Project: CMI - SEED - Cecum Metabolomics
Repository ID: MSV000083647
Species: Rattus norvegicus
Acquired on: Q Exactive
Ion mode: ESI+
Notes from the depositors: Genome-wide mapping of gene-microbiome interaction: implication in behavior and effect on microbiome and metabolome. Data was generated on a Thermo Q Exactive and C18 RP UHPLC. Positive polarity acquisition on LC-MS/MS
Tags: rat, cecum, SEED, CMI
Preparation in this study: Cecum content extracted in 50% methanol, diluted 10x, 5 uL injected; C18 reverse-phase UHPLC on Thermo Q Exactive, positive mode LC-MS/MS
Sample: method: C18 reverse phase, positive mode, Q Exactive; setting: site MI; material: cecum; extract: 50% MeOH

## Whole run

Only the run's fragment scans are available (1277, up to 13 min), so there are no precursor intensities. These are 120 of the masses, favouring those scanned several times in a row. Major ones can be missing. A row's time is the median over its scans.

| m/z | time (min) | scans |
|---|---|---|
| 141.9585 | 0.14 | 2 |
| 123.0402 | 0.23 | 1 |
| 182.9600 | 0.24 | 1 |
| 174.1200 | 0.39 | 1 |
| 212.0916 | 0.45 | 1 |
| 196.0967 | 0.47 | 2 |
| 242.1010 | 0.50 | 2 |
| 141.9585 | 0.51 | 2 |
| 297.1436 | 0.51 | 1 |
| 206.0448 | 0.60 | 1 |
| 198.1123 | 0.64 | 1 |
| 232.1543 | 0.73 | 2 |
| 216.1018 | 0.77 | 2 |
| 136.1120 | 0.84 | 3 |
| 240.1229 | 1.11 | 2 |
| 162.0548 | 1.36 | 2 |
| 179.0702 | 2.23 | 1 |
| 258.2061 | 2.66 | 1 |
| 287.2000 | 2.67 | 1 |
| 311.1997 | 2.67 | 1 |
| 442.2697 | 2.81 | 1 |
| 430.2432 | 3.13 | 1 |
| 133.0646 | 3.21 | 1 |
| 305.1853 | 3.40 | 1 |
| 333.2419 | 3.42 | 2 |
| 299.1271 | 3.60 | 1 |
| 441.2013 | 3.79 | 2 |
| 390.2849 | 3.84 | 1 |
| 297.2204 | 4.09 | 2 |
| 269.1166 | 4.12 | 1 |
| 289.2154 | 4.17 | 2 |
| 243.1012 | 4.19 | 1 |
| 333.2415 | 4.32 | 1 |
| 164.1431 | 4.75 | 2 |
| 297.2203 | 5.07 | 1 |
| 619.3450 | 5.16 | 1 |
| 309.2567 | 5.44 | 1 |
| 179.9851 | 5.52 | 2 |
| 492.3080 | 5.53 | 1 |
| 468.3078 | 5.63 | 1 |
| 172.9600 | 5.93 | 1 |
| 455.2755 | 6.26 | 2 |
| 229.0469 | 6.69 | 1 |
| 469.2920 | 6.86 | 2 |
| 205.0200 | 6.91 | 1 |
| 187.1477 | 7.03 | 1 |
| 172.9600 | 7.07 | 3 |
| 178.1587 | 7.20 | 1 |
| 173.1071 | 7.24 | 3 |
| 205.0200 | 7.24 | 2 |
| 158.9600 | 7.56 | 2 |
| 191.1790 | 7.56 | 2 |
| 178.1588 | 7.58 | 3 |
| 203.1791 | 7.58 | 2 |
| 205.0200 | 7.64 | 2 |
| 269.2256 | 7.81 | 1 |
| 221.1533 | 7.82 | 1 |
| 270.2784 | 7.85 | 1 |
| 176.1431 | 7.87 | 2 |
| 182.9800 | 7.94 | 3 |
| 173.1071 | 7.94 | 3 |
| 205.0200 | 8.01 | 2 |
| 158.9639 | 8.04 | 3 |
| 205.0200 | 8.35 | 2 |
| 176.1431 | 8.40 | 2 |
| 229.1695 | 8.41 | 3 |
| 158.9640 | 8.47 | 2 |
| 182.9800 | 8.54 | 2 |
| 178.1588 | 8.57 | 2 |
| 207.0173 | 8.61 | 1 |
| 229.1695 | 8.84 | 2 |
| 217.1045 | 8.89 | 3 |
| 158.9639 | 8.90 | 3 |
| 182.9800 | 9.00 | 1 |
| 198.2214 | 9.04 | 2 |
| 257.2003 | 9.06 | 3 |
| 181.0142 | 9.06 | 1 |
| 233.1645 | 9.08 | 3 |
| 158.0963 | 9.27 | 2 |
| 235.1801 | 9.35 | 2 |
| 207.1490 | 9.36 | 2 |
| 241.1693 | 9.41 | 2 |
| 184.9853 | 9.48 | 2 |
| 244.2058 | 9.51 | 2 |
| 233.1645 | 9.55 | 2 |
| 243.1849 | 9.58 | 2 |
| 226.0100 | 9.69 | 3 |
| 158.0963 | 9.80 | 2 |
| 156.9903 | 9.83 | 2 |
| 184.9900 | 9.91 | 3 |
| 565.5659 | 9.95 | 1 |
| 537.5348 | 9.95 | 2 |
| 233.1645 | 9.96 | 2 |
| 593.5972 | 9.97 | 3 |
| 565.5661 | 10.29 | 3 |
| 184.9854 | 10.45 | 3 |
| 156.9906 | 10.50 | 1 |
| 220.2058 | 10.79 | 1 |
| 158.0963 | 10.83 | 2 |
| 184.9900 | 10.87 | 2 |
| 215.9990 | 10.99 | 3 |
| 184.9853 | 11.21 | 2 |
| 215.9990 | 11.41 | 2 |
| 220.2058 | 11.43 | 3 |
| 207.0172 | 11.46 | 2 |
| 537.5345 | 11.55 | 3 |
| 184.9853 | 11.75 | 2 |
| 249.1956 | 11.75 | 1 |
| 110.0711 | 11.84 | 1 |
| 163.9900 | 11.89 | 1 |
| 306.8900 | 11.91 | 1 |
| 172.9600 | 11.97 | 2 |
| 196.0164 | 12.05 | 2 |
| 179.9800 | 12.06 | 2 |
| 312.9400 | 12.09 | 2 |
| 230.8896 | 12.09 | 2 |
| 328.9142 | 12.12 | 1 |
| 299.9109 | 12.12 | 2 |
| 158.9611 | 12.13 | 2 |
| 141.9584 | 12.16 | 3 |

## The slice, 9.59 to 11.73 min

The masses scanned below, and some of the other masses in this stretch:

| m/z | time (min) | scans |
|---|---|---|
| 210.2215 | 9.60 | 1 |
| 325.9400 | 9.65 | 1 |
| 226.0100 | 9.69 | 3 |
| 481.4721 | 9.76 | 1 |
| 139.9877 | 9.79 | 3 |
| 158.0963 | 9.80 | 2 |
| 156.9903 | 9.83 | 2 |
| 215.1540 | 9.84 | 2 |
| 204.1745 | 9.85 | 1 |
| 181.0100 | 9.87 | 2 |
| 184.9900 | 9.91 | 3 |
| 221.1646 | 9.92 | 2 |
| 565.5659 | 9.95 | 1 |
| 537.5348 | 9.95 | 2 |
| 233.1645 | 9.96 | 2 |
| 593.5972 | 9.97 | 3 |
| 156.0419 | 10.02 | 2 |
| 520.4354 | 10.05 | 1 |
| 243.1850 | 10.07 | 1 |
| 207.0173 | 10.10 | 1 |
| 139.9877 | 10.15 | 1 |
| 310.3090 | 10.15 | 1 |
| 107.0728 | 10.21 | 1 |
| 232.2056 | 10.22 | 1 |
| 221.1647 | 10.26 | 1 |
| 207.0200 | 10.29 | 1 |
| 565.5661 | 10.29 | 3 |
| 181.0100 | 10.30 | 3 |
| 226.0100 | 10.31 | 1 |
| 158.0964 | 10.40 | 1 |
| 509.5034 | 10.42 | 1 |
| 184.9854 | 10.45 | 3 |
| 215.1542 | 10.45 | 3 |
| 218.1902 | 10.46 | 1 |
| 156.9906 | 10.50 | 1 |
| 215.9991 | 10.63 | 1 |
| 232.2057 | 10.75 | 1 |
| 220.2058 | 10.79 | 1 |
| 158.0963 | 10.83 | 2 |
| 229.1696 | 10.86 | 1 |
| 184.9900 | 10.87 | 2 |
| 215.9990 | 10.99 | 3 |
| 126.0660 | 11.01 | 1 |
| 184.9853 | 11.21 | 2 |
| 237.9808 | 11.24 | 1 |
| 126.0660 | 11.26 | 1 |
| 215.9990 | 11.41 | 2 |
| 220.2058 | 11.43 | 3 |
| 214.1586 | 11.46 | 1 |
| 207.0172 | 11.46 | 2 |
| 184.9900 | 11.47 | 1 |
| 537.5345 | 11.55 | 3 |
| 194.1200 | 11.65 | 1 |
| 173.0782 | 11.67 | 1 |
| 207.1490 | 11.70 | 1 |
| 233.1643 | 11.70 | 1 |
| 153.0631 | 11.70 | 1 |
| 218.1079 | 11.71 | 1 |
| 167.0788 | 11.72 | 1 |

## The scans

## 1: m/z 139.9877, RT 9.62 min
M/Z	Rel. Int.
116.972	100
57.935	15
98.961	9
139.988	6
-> Reads as inorganic or metal-containing ion. Confidence 0.80.

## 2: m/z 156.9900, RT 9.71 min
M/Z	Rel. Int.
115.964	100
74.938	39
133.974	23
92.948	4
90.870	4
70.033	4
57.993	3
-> Reads as inorganic or metal-containing ion. Confidence 0.80.

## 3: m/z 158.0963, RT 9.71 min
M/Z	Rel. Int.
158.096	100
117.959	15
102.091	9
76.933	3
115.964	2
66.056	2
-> Reads as inorganic or metal-containing ion. A better scan would help confirm this. Confidence 0.78.

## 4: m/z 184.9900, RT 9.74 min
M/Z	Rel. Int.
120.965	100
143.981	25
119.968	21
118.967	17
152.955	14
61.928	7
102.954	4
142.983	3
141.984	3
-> Reads as inorganic or metal-containing ion. Confidence 0.80.

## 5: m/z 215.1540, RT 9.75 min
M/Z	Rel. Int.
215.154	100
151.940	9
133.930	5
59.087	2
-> Reads as inorganic or metal-containing ion. A better scan would help confirm this. Confidence 0.78.

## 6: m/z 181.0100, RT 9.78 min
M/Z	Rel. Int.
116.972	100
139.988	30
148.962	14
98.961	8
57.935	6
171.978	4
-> Reads as inorganic or metal-containing ion. Confidence 0.80.

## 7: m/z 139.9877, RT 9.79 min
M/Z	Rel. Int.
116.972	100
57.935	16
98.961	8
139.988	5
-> Reads as inorganic or metal-containing ion. Confidence 0.80.

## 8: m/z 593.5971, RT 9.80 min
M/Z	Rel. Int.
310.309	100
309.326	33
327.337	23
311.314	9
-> Likely CCCCCCCCCCCCCCCCCC(=O)NCCNC(=O)CCCCCCCCCCCCCCCCC or a close isomer (C38H76N2O2, [M+H]+). Confidence 0.75. Likely class: Fatty Acyls.
Fragment ions: 309.326 C20H41N2+ | 310.309 C20H40NO+ | 327.337 C20H43N2O+

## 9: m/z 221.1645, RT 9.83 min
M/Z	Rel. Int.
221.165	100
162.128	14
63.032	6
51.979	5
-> Ion C13H21N2O+, likely [M+H]+ of C13H20N2O; structure open. Confidence 0.84.
Fragment ions: 162.128 C11H16N+ loss of C2H5NO | 221.165 C13H21N2O+ (precursor)

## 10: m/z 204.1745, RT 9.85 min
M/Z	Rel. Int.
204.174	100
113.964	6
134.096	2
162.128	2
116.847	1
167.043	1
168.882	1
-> Best ion formula, uncertain: C14H22N+.

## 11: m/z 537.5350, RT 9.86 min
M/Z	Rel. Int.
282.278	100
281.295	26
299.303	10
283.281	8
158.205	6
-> Tentatively N-[2-(hexadecanoylamino)ethyl]hexadecanamide, CCCCCCCCCCCCCCCC(=O)NCCNC(=O)CCCCCCCCCCCCCCC or a related isomer (C34H68N2O2, [M+H]+). Confidence 0.68. Likely class: Fatty Acyls.
Fragment ions: 281.295 C18H37N2+ | 282.278 C18H36NO+

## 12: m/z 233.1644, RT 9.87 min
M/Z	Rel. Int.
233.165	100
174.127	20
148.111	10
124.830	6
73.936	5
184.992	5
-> Ion C14H21N2O+, likely [M+H]+ of C14H20N2O; structure open. Confidence 0.90.
Fragment ions: 148.111 C10H14N+ loss of C4H7NO | 174.127 C12H16N+ loss of C2H5NO | 233.165 C14H21N2O+ (precursor)

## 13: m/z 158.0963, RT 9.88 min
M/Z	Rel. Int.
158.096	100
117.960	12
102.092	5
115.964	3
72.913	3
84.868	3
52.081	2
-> Reads as inorganic or metal-containing ion. A better scan would help confirm this. Confidence 0.78.

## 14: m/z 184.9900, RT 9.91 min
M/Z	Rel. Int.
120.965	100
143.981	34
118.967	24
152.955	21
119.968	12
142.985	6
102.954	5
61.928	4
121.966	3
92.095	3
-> Reads as inorganic or metal-containing ion. Confidence 0.80.

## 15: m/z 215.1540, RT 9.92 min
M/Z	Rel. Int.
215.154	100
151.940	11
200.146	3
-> Reads as inorganic or metal-containing ion. A better scan would help confirm this. Confidence 0.78.

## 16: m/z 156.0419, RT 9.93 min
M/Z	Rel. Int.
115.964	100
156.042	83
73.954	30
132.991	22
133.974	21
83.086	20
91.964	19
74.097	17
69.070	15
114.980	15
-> Reads as inorganic or metal-containing ion. Confidence 0.80.

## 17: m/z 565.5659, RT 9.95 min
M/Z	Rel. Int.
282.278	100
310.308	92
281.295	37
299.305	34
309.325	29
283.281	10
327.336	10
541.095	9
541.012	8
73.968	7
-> Likely N-[2-(hexadecanoylamino)ethyl]octadecanamide, CCCCCCCCCCCCCCCCCC(=O)NCCNC(=O)CCCCCCCCCCCCCCC or a close isomer (C36H72N2O2, [M+H]+). Confidence 0.73. Likely class: Fatty Acyls.
Fragment ions: 281.295 C18H37N2+ | 282.278 C18H36NO+ | 299.305 C18H39N2O+ | 309.325 C20H41N2+ | 327.336 C20H43N2O+

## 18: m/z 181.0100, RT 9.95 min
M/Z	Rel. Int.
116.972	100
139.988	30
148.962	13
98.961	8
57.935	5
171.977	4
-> Reads as inorganic or metal-containing ion. Confidence 0.80.

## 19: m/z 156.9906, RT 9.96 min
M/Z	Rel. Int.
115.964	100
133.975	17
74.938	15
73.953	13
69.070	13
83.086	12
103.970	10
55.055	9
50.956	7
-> Reads as inorganic or metal-containing ion. Confidence 0.80.

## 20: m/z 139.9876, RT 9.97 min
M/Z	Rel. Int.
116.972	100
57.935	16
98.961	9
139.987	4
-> Reads as inorganic or metal-containing ion. Confidence 0.80.

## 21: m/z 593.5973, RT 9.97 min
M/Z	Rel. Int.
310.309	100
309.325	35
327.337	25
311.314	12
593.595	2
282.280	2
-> Likely CCCCCCCCCCCCCCCCCC(=O)NCCNC(=O)CCCCCCCCCCCCCCCCC or a close isomer (C38H76N2O2, [M+H]+). Confidence 0.75. Likely class: Fatty Acyls.
Fragment ions: 309.325 C20H41N2+ | 310.309 C20H40NO+ | 327.337 C20H43N2O+ | 593.595 C38H77N2O2+ (precursor)

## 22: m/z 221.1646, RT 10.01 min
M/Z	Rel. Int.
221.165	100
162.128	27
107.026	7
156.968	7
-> Ion C13H21N2O+, likely [M+H]+ of C13H20N2O; structure open. Confidence 0.83.
Fragment ions: 162.128 C11H16N+ loss of C2H5NO | 221.165 C13H21N2O+ (precursor)
Candidates for C13H20N2O [M+H]+, with the chance of each: 7% 3-(4-butylanilino)propanamide, CCCCc1ccc(NCCC(N)=O)cc1 | 4% 3-(3-phenylpropylamino)butanamide, CC(CC(N)=O)NCCCc1ccccc1 | 89% other

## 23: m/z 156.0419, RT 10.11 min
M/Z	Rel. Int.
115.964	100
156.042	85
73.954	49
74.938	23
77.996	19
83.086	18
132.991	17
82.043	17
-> Reads as inorganic or metal-containing ion. A better scan would help confirm this. Confidence 0.78.

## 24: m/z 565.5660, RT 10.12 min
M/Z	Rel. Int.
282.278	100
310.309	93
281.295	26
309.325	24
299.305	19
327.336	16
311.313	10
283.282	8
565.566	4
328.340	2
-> Likely N-[2-(hexadecanoylamino)ethyl]octadecanamide, CCCCCCCCCCCCCCCCCC(=O)NCCNC(=O)CCCCCCCCCCCCCCC or a close isomer (C36H72N2O2, [M+H]+). Confidence 0.73. Likely class: Fatty Acyls.
Fragment ions: 281.295 C18H37N2+ | 282.278 C18H36NO+ | 299.305 C18H39N2O+ | 309.325 C20H41N2+ | 310.309 C20H40NO+ | 327.336 C20H43N2O+ | 565.566 C36H73N2O2+ (precursor)

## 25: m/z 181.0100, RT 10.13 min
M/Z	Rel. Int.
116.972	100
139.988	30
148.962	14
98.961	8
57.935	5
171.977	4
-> Reads as inorganic or metal-containing ion. Confidence 0.80.

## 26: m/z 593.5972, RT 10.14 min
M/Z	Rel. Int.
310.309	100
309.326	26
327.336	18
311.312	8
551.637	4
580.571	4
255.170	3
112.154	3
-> Likely CCCCCCCCCCCCCCCCCC(=O)NCCNC(=O)CCCCCCCCCCCCCCCCC or a close isomer (C38H76N2O2, [M+H]+). Confidence 0.75. Likely class: Fatty Acyls.
Fragment ions: 309.326 C20H41N2+ | 310.309 C20H40NO+ | 327.336 C20H43N2O+

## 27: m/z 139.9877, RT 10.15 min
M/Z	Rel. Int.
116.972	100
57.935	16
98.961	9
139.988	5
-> Reads as inorganic or metal-containing ion. Confidence 0.80.

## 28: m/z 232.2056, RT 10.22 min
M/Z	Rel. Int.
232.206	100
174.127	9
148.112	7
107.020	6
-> Ion C16H26N+, likely [M+H]+ of C16H25N; structure open. Confidence 0.83.
Fragment ions: 148.112 C10H14N+ loss of C6H12 | 174.127 C12H16N+ loss of C4H10 | 232.206 C16H26N+ (precursor)

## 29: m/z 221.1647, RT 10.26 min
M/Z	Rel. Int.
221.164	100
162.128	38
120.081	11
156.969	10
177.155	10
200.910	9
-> Ion C13H21N2O+, likely [M+H]+ of C13H20N2O; structure open. Confidence 0.90.
Fragment ions: 120.081 C8H10N+ | 162.128 C11H16N+ loss of C2H5NO | 221.164 C13H21N2O+ (precursor)

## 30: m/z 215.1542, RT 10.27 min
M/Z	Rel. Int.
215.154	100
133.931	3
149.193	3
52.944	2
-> Best ion formula, uncertain: C14H19N2+. Another ion of the same compound would help confirm this.

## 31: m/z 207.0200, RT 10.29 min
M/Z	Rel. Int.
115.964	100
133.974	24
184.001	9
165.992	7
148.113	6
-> Reads as inorganic or metal-containing ion. A better scan would help confirm this. Confidence 0.78.

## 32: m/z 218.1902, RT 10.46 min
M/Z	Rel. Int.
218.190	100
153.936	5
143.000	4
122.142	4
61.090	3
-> Best ion formula, uncertain: C15H24N+.

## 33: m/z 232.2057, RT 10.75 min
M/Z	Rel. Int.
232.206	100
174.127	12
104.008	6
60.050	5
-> Ion C16H26N+, likely [M+H]+ of C16H25N; structure open. Confidence 0.76.
Fragment ions: 174.127 C12H16N+ loss of C4H10 | 232.206 C16H26N+ (precursor)

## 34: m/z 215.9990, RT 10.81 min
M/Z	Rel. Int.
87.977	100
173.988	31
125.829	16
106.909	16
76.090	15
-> Reads as inorganic or metal-containing ion. Confidence 0.65.

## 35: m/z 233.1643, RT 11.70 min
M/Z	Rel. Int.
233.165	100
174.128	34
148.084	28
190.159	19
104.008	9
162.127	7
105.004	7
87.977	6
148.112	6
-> Ion C14H21N2O+, likely [M+H]+ of C14H20N2O; structure open. Confidence 0.71.
Fragment ions: 148.112 C10H14N+ loss of C4H7NO | 162.127 C11H16N+ loss of C3H5NO | 174.128 C12H16N+ loss of C2H5NO | 190.159 C13H20N+ loss of HNCO | 233.165 C14H21N2O+ (precursor)

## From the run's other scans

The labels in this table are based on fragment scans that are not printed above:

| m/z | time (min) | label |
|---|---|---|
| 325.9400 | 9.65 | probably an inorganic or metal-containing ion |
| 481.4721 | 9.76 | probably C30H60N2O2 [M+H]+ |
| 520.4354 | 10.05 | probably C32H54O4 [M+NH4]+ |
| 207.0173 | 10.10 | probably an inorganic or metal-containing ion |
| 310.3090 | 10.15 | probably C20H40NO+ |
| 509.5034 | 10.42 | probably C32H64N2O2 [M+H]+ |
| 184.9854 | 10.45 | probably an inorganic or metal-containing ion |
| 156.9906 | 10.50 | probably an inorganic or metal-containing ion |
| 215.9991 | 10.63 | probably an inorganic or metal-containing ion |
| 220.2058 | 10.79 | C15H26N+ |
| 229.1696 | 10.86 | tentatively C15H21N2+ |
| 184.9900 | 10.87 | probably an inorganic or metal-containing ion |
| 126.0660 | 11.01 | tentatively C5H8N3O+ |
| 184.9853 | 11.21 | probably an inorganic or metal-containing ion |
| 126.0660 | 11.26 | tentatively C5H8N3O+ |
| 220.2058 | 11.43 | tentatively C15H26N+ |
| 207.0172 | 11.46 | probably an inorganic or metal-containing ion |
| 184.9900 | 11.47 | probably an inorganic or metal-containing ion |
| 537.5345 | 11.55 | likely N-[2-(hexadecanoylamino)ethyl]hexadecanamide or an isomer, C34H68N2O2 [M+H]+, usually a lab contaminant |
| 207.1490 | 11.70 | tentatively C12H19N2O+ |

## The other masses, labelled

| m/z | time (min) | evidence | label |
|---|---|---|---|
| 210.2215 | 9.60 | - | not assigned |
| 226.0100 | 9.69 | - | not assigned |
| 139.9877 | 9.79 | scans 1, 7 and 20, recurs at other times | probably an inorganic or metal-containing ion (perhaps background, or a peak's tail) |
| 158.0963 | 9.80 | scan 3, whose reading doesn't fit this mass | not assigned |
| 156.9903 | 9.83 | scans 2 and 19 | probably an inorganic or metal-containing ion |
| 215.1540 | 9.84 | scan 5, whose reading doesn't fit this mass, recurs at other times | not assigned (perhaps background, or a peak's tail) |
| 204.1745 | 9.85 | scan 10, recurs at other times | tentatively C14H22N+ (perhaps background, or a peak's tail) |
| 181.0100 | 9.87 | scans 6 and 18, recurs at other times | probably an inorganic or metal-containing ion (perhaps background, or a peak's tail) |
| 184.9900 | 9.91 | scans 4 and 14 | probably an inorganic or metal-containing ion |
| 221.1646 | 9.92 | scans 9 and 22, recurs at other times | probably C13H20N2O [M+H]+ (perhaps background, or a peak's tail) |
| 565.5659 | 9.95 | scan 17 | likely N-[2-(hexadecanoylamino)ethyl]octadecanamide or an isomer, C36H72N2O2 [M+H]+, usually a lab contaminant |
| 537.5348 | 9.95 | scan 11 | tentatively N-[2-(hexadecanoylamino)ethyl]hexadecanamide or an isomer, C34H68N2O2 [M+H]+, usually a lab contaminant |
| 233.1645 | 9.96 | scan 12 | probably C14H20N2O [M+H]+ |
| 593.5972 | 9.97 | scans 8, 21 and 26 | likely CCCCCCCCCCCCCCCCCC(=O)NCCNC(=O)CCCCCCCCCCCCCCCCC or an isomer, C38H76N2O2 [M+H]+, usually a lab contaminant |
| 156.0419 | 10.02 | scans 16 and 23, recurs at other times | probably an inorganic or metal-containing ion (perhaps background, or a peak's tail) |
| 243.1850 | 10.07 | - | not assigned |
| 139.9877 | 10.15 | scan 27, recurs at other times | probably an inorganic or metal-containing ion (perhaps background, or a peak's tail) |
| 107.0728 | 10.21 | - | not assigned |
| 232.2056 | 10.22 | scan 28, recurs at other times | probably C16H25N [M+H]+ (perhaps background, or a peak's tail) |
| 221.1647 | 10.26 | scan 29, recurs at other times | probably C13H20N2O [M+H]+ (perhaps background, or a peak's tail) |
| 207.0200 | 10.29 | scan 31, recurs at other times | probably an inorganic or metal-containing ion (perhaps background, or a peak's tail) |
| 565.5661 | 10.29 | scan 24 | likely N-[2-(hexadecanoylamino)ethyl]octadecanamide or an isomer, C36H72N2O2 [M+H]+, usually a lab contaminant |
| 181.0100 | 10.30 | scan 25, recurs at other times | probably an inorganic or metal-containing ion (perhaps background, or a peak's tail) |
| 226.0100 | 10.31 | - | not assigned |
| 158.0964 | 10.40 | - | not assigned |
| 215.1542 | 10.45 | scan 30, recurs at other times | tentatively C14H19N2+ (perhaps background, or a peak's tail) |
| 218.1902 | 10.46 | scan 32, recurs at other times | tentatively C15H24N+ (perhaps background, or a peak's tail) |
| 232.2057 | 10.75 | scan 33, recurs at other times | probably C16H25N [M+H]+ (perhaps background, or a peak's tail) |
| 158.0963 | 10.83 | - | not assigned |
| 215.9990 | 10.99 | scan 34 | probably an inorganic or metal-containing ion |
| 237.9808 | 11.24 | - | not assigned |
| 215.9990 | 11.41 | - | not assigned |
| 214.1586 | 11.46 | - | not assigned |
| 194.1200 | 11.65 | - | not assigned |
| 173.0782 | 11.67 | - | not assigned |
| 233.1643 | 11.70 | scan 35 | probably C14H20N2O [M+H]+ |
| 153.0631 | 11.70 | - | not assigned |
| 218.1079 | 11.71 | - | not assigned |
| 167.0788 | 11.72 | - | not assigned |